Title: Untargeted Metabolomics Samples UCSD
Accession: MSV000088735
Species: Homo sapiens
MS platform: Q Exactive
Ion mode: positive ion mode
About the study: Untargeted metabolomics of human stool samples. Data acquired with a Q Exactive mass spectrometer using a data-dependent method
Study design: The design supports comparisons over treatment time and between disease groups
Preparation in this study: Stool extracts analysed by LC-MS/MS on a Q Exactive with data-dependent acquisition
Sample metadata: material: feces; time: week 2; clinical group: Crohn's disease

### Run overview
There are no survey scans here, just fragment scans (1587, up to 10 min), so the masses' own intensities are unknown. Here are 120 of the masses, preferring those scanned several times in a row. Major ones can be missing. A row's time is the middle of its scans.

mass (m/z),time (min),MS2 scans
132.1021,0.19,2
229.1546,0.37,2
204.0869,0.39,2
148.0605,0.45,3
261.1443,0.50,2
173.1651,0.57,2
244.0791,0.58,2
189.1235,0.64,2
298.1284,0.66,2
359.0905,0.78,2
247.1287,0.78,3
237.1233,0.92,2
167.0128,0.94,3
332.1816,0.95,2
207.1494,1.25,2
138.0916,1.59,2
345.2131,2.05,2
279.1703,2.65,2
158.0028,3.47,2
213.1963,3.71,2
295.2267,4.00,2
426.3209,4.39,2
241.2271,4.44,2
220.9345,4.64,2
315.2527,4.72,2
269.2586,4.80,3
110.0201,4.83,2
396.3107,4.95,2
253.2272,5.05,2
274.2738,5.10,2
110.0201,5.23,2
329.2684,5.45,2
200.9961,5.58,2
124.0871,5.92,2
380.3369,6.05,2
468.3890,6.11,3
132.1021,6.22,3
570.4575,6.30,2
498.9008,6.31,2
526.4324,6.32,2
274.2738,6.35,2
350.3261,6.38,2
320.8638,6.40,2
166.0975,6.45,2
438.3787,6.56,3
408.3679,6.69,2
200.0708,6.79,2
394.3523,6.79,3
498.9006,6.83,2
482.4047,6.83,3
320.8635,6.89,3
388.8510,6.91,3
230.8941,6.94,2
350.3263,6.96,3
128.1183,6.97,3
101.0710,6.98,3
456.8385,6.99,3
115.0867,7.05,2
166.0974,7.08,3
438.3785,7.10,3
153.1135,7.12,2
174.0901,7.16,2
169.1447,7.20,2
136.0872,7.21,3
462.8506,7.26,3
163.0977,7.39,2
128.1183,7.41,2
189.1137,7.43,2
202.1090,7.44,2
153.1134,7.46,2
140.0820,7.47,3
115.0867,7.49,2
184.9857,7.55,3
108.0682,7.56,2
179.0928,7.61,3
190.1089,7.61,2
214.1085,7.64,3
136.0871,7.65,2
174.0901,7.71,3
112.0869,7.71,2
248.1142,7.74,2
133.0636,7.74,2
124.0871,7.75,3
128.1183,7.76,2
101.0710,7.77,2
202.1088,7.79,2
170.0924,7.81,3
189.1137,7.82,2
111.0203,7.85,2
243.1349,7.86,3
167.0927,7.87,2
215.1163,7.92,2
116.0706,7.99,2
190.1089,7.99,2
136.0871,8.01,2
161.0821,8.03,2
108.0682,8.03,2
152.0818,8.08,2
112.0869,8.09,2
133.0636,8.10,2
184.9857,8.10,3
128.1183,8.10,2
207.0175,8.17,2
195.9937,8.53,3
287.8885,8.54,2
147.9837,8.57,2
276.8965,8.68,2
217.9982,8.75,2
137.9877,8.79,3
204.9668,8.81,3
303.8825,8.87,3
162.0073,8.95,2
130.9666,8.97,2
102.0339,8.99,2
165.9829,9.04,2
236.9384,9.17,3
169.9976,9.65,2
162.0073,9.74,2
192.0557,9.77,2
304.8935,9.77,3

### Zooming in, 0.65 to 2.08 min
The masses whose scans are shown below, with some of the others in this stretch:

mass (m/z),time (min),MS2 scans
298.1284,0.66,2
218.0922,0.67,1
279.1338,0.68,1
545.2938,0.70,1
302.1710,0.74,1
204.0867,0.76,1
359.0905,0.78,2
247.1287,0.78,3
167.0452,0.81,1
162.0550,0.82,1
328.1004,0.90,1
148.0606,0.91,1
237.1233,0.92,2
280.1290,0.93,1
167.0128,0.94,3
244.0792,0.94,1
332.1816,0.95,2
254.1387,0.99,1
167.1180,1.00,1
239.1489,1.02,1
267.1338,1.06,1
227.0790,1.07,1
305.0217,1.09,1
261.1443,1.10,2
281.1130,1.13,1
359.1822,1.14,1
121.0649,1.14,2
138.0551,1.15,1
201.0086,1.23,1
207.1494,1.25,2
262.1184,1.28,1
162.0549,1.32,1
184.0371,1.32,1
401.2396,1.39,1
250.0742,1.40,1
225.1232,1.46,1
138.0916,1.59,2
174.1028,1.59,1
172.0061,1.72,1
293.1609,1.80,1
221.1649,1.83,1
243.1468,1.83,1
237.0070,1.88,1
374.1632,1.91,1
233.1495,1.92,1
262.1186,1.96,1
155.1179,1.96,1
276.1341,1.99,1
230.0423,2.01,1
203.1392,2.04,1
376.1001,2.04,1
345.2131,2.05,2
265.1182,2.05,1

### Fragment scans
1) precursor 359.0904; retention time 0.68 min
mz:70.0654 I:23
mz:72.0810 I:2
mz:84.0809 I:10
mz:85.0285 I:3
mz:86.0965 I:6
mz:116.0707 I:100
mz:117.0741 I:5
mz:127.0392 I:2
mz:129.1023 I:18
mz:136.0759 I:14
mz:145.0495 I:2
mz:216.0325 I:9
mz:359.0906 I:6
Likely formula C14H18N2O7S ([M+H]+, ion C14H19N2O7S+). Class: Carboxylic acids and derivatives.
Peaks: 359.0906 precursor; 216.0325 C8H10NO4S+; 136.0759 C8H10NO+; 129.1023 C6H13N2O+; 116.0707 C5H10NO2+; 86.0965 C5H12N+; 84.0809 C5H10N+; 70.0654 C4H8N+
Ranked candidates for C14H18N2O7S [M+H]+: 21% NC(Cc1ccc(OS(=O)(=O)O)cc1)C(=O)N1CCCC1C(=O)O (in silico); 79% other

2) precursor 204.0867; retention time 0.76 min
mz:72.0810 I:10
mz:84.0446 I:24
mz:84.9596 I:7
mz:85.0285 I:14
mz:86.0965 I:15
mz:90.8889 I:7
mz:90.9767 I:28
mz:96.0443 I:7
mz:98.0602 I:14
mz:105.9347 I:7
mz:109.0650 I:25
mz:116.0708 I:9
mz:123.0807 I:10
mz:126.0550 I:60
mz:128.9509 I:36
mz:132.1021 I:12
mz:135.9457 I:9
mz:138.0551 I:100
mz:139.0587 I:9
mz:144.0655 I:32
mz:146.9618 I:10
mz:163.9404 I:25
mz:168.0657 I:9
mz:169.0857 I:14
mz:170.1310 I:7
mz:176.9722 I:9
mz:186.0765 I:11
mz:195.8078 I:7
Composition C8H14NO5+; not identified further.
Peaks: 186.0765 C8H12NO4+; 168.0657 C8H10NO3+; 144.0655 C6H10NO3+; 138.0551 C7H8NO2+; 132.1021 C6H14NO2+; 126.0550 C6H8NO2+; 116.0708 C5H10NO2+; 109.0650 C7H9O+; 98.0602 C5H8NO+; 96.0443 C5H6NO+; 86.0965 C5H12N+; 85.0285 C4H5O2+; 84.0446 C4H6NO+; 72.0810 C4H10N+
Ranked candidates: 28% N-acetylglucosamine, CC(=O)NC1C(O)OC(CO)C(O)C1O as [M+H-H2O]+; 3% 2-Acetamidoglucal, CC(=O)NC1=COC(CO)C(O)C1O as [M+H]+; 3% N-Acetyl-D-Mannosamine, CC(=O)NC(C=O)C(O)C(O)C(O)CO as [M+H-H2O]+; 66% other

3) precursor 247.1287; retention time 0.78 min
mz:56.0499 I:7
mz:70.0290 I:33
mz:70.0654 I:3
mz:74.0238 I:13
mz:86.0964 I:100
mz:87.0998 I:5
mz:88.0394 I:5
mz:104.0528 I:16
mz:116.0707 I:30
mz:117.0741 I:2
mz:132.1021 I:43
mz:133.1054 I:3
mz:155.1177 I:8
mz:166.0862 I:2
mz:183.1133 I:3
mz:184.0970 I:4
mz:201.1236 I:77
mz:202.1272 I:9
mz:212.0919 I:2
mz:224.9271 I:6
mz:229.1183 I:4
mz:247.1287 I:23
Likely formula C10H18N2O5 ([M+H]+, ion C10H19N2O5+).
Peaks: 247.1287 precursor; 201.1236 C9H17N2O3+; 184.0970 C9H14NO3+; 155.1177 C8H15N2O+; 132.1021 C6H14NO2+; 116.0707 C5H10NO2+; 88.0394 C3H6NO2+; 86.0964 C5H12N+; 74.0238 C2H4NO2+; 70.0290 C3H4NO+; 56.0499 C3H6N+
Ranked candidates for C10H18N2O5 [M+H]+: 43% beta-Aspartylleucine, CC(C)CC(NC(=O)CC(N)C(=O)O)C(=O)O; 3% Asp-Ile, CCC(C)C(NC(=O)C(N)CC(=O)O)C(=O)O; 54% other

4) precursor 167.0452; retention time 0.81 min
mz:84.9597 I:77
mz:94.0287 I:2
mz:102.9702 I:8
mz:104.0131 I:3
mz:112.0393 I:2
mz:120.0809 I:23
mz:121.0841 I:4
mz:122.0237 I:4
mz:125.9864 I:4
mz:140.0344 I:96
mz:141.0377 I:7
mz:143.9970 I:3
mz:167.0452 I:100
Likely formula C7H6N2O3 ([M+H]+, ion C7H7N2O3+).

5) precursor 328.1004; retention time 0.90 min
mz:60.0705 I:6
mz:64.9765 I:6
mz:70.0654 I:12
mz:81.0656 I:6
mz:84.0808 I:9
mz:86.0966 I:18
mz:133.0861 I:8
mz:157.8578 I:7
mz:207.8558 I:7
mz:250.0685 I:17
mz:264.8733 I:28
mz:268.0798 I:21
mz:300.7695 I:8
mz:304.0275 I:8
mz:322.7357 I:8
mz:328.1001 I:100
Ion formula probably C12H19NNaO8+. A better scan would help confirm this.
Peaks: 328.1001 precursor; 268.0798 C10H15NNaO6+; 250.0685 C10H13NNaO5+; 133.0861 C6H13O3+; 86.0966 C5H12N+; 84.0808 C5H10N+; 70.0654 C4H8N+

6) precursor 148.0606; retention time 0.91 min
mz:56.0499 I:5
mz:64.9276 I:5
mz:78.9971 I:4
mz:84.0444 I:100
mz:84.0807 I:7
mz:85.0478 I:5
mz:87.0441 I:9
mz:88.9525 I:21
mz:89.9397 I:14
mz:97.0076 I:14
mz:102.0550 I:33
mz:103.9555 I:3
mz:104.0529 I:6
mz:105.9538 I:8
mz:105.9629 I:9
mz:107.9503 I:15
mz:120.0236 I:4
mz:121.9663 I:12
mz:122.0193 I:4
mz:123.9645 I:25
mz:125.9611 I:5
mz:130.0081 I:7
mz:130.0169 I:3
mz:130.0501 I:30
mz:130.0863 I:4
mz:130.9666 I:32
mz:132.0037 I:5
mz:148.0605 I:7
Best structure, with high confidence: glutamic acid, NC(CCC(=O)O)C(=O)O (C5H9NO4, [M+H]+).
Peaks: 148.0605 precursor; 130.0501 C5H8NO3+; 102.0550 C4H8NO2+; 87.0441 C4H7O2+; 84.0444 C4H6NO+; 56.0499 C3H6N+
Ranked candidates for C5H9NO4 [M+H]+: 91% glutamic acid, NC(CCC(=O)O)C(=O)O; 9% other

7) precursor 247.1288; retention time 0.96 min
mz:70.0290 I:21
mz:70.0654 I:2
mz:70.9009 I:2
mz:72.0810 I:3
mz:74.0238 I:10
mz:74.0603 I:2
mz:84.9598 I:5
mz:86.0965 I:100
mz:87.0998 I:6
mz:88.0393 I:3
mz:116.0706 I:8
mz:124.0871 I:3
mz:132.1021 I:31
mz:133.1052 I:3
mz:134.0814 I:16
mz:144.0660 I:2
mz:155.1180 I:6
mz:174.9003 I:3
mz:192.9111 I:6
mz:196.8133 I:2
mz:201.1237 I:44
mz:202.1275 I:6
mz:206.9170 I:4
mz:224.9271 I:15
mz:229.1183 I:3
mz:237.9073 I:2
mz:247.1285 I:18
Likely formula C10H18N2O5 ([M+H]+, ion C10H19N2O5+).
Peaks: 247.1285 precursor; 201.1237 C9H17N2O3+; 155.1180 C8H15N2O+; 134.0814 C5H12NO3+; 132.1021 C6H14NO2+; 116.0706 C5H10NO2+; 86.0965 C5H12N+; 74.0238 C2H4NO2+; 70.0290 C3H4NO+
Ranked candidates for C10H18N2O5 [M+H]+: 43% beta-Aspartylleucine, CC(C)CC(NC(=O)CC(N)C(=O)O)C(=O)O; 3% Asp-Ile, CCC(C)C(NC(=O)C(N)CC(=O)O)C(=O)O; 54% other

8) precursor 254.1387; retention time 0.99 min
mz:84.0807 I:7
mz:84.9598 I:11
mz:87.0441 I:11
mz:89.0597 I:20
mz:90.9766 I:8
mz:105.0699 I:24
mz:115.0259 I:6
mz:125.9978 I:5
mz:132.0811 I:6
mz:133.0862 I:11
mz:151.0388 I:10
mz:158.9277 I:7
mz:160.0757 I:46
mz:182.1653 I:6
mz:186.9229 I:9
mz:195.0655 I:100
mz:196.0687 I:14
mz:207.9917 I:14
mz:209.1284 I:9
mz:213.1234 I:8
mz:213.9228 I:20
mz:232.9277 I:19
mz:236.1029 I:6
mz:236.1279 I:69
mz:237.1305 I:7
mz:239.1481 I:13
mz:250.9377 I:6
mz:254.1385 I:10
Likely formula C13H20NO4 ([M]+, ion C13H20NO4+).
Peaks: 254.1385 precursor; 236.1279 C13H18NO3+; 195.0655 C10H11O4+; 160.0757 C10H10NO+; 151.0388 C8H7O3+; 133.0862 C6H13O3+; 132.0811 C9H10N+; 105.0699 C8H9+; 89.0597 C4H9O2+; 87.0441 C4H7O2+; 84.0807 C5H10N+
Ranked candidates for C13H20NO4 [M]+: 18% 2-(4-hydroxy-3-methoxybenzoyl)oxyethyl-trimethylazanium, COc1cc(C(=O)OCC[N+](C)(C)C)ccc1O (in silico); 82% other

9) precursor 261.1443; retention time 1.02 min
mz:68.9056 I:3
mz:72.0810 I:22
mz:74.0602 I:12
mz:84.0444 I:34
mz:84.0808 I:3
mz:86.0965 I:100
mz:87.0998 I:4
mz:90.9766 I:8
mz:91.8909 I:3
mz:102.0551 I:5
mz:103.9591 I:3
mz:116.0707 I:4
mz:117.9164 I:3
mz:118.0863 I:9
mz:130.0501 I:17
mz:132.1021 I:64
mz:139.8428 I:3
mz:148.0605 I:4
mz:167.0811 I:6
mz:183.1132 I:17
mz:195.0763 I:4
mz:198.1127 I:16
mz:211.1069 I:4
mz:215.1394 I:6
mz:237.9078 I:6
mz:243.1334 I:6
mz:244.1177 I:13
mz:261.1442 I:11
[M+H]+ of C11H20N2O5. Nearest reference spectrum gamma-Glutamylleucine, CC(C)CC(N=C(O)CCC(N)C(=O)O)C(=O)O; the fit is partial, so an isomer is as likely.
Peaks: 261.1442 precursor; 244.1177 C11H18NO5+; 243.1334 C11H19N2O4+; 198.1127 C10H16NO3+; 132.1021 C6H14NO2+; 130.0501 C5H8NO3+; 102.0551 C4H8NO2+; 86.0965 C5H12N+; 84.0444 C4H6NO+

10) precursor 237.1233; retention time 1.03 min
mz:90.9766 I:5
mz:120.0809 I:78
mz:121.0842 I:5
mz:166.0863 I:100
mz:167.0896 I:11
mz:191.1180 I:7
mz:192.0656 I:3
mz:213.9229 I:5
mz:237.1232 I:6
Composition C12H17N2O3+; not identified further.
Peaks: 237.1232 precursor; 191.1180 C11H15N2O+; 166.0863 C9H12NO2+; 120.0809 C8H10N+
Ranked candidates for C12H16N2O3 [M+H]+: 29% Ala-phe, CC(N)C(=O)NC(Cc1ccccc1)C(=O)O; 8% 2-(ethylcarbamoylamino)-3-phenylpropanoic acid, CCNC(=O)NC(Cc1ccccc1)C(=O)O; 3% beta-Ala-Phe, NCCC(=O)NC(Cc1ccccc1)C(=O)O; 60% other

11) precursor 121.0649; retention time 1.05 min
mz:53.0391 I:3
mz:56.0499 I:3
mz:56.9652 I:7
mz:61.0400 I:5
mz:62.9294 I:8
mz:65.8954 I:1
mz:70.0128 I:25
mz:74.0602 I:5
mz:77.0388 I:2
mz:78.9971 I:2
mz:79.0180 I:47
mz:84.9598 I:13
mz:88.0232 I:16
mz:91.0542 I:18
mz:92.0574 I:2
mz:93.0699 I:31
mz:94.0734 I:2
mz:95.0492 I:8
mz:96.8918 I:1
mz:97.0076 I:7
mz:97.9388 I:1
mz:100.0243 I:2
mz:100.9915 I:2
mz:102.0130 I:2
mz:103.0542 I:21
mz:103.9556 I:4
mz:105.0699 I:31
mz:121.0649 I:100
Composition C8H9O+; not identified further.
Peaks: 121.0649 precursor; 103.0542 C8H7+; 95.0492 C6H7O+; 93.0699 C7H9+; 91.0542 C7H7+; 79.0180 C5H3O+; 53.0391 C4H5+

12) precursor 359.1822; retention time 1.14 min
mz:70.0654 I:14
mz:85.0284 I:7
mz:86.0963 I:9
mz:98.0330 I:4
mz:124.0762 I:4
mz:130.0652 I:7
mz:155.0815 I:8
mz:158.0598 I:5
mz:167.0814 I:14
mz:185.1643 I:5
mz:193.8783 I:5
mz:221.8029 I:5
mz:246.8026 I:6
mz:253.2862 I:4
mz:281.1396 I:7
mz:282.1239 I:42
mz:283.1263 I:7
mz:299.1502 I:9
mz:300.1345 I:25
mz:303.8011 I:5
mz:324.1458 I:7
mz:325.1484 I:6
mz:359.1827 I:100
Likely formula C17H22N6O3 ([M+H]+, ion C17H23N6O3+). A better scan would help confirm this.
Peaks: 359.1827 precursor; 324.1458 C17H18N5O2+; 300.1345 C16H18N3O3+; 299.1502 C16H19N4O2+; 282.1239 C16H16N3O2+; 281.1396 C16H17N4O+; 167.0814 C8H11N2O2+; 158.0598 C10H8NO+; 155.0815 C7H11N2O2+; 130.0652 C9H8N+; 124.0762 C7H10NO+; 86.0963 C5H12N+; 85.0284 C4H5O2+; 70.0654 C4H8N+
Ranked candidates for C17H22N6O3 [M+H]+: 44% NC(N)=NCCCC1NC(=O)C2CC3(O)c4ccccc4NC3N2C1=O; 56% other

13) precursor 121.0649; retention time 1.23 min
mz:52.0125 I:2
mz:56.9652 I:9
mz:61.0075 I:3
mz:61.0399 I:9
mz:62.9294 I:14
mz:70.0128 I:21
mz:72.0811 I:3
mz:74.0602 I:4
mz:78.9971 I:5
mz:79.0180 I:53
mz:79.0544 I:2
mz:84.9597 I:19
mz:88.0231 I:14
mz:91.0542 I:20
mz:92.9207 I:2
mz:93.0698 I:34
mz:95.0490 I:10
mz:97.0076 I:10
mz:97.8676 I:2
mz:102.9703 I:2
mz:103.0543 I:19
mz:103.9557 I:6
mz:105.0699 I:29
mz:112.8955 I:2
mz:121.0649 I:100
Composition C8H9O+; not identified further.
Peaks: 121.0649 precursor; 103.0543 C8H7+; 95.0490 C6H7O+; 93.0698 C7H9+; 91.0542 C7H7+; 79.0544 C6H7+; 79.0180 C5H3O+

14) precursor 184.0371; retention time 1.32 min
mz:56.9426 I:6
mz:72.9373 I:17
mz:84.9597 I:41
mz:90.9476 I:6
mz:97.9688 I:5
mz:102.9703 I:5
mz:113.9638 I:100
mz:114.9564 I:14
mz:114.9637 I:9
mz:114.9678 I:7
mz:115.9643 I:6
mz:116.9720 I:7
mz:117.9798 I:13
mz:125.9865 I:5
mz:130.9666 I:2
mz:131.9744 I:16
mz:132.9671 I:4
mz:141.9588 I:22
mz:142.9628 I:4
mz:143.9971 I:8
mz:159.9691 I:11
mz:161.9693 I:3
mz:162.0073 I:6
Reads as inorganic or metal-containing ion.

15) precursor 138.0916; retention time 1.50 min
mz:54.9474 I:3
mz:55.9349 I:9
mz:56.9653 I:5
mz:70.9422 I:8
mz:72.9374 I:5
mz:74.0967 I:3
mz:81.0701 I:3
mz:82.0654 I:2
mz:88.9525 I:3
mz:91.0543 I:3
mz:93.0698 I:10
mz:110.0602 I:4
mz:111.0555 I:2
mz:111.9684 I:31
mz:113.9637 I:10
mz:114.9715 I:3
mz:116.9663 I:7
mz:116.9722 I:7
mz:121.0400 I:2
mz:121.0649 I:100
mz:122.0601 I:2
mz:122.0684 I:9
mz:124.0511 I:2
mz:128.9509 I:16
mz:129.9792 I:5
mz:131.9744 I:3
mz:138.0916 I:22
Composition C8H12NO+; not identified further.
Peaks: 138.0916 precursor; 121.0649 C8H9O+; 93.0698 C7H9+

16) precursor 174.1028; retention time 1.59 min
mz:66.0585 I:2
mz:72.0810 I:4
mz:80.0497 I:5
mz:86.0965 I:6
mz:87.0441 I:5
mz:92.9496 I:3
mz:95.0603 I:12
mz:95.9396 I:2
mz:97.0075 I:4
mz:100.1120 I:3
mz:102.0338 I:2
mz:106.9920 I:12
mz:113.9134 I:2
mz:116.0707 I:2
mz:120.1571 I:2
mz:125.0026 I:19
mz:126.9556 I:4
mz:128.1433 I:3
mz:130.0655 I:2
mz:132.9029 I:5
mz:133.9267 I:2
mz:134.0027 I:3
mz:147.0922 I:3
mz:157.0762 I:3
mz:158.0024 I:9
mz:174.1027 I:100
Ion formula probably C10H12N3+.

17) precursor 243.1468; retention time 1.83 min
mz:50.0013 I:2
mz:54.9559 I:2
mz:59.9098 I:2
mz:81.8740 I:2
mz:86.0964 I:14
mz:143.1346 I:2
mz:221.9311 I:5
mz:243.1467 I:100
Composition C13H20N2NaO+; not identified further. Another ion of the same compound would help confirm this.

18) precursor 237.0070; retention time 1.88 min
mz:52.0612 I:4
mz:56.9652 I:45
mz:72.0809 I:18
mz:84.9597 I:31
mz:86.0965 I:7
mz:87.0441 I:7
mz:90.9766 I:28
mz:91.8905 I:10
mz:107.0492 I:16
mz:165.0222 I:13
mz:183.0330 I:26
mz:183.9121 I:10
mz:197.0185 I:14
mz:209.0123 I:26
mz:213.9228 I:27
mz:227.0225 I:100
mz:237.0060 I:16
Likely calcium adduct ion: CaC9H9O5+.

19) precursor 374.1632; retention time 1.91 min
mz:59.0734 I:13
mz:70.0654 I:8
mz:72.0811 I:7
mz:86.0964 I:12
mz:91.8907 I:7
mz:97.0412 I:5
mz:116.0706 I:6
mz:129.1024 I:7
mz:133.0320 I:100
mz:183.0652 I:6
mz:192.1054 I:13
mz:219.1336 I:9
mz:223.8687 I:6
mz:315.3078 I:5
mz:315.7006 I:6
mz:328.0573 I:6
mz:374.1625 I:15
By mass alone: 129.1024 C6H13N2O+, 116.0706 C5H10NO2+, 86.0964 C5H12N+, 72.0811 C4H10N+, 70.0654 C4H8N+.

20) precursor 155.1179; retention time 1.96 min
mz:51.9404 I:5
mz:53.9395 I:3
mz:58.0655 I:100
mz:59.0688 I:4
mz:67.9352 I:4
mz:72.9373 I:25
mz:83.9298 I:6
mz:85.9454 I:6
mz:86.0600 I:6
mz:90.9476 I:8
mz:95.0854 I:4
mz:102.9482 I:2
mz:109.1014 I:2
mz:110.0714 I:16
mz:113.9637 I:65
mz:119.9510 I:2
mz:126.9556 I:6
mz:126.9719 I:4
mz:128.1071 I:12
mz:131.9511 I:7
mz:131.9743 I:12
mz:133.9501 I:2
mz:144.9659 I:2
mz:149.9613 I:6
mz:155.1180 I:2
Likely formula C8H14N2O ([M+H]+, ion C8H15N2O+).

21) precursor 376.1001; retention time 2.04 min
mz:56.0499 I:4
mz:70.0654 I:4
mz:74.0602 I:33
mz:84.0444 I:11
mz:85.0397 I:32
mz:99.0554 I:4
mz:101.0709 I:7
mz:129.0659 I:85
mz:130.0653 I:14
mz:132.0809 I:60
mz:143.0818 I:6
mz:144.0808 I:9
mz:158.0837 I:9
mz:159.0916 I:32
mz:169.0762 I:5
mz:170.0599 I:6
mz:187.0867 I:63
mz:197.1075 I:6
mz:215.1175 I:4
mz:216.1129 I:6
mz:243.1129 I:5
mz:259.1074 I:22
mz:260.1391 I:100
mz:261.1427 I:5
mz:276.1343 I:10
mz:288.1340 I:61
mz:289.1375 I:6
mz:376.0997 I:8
By mass alone: 159.0916 C10H11N2+, 144.0808 C10H10N+, 143.0818 C6H11N2O2+, 132.0809 C9H10N+, 130.0653 C9H8N+, 129.0659 C5H9N2O2+, 101.0709 C4H9N2O+, 85.0397 C3H5N2O+, 84.0444 C4H6NO+, 74.0602 C3H8NO+. Often a marker: 159.0916 (tryptophan immonium); isomers are possible.

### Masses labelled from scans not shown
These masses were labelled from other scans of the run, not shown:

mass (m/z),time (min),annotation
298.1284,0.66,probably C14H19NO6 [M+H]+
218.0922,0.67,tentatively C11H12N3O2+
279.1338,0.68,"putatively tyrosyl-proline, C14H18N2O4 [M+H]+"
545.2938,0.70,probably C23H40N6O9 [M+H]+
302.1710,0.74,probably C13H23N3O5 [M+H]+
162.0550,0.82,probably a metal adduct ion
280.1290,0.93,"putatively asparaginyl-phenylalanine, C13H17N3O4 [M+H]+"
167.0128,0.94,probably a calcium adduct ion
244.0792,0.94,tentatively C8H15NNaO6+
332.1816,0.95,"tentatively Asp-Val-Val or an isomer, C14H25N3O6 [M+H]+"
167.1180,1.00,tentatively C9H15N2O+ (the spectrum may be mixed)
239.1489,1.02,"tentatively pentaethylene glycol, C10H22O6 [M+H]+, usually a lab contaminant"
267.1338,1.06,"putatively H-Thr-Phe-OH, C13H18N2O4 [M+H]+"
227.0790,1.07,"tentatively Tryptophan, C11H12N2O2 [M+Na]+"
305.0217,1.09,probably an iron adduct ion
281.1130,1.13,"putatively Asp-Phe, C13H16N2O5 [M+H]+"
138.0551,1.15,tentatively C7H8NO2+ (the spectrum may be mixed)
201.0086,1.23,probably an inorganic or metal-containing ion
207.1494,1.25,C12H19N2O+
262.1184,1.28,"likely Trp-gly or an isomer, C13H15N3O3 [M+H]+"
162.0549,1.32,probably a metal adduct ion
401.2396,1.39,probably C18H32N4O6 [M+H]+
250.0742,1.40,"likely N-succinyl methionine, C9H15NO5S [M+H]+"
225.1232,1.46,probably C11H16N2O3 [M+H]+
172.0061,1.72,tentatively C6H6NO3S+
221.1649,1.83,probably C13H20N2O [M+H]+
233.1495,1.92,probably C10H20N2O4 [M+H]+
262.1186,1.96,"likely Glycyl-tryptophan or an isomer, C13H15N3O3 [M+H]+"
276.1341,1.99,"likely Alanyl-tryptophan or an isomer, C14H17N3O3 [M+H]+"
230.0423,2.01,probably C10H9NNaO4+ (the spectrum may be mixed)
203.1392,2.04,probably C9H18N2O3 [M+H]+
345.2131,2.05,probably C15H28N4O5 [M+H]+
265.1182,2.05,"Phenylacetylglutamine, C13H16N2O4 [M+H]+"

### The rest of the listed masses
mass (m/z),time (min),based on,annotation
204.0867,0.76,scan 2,C8H14NO5+
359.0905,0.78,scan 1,probably C14H18N2O7S [M+H]+
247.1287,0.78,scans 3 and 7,probably C10H18N2O5 [M+H]+
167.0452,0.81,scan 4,probably C7H6N2O3 [M+H]+
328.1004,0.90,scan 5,tentatively C12H19NNaO8+
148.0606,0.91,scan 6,"glutamic acid, C5H9NO4 [M+H]+"
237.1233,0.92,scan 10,C12H17N2O3+
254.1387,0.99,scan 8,probably C13H20NO4 [M]+
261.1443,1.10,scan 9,"tentatively gamma-Glutamylleucine or an isomer, C11H20N2O5 [M+H]+"
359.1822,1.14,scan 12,probably C17H22N6O3 [M+H]+
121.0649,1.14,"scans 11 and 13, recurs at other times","C8H9O+ (perhaps background, or a peak's tail)"
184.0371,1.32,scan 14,probably an inorganic or metal-containing ion
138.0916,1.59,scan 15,C8H12NO+
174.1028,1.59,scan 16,tentatively C10H12N3+
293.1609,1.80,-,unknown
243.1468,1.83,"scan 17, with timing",probably [M+Na]+ of the molecule that gives 221.1649 (C13H20N2O)
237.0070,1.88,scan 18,probably a calcium adduct ion
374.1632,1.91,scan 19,unknown
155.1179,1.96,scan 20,probably C8H14N2O [M+H]+
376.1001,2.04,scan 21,unknown

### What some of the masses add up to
- At 1.83 min, 2 masses probably come from one molecule, C13H20N2O: 221.1649 [M+H]+ and 243.1468 [M+Na]+.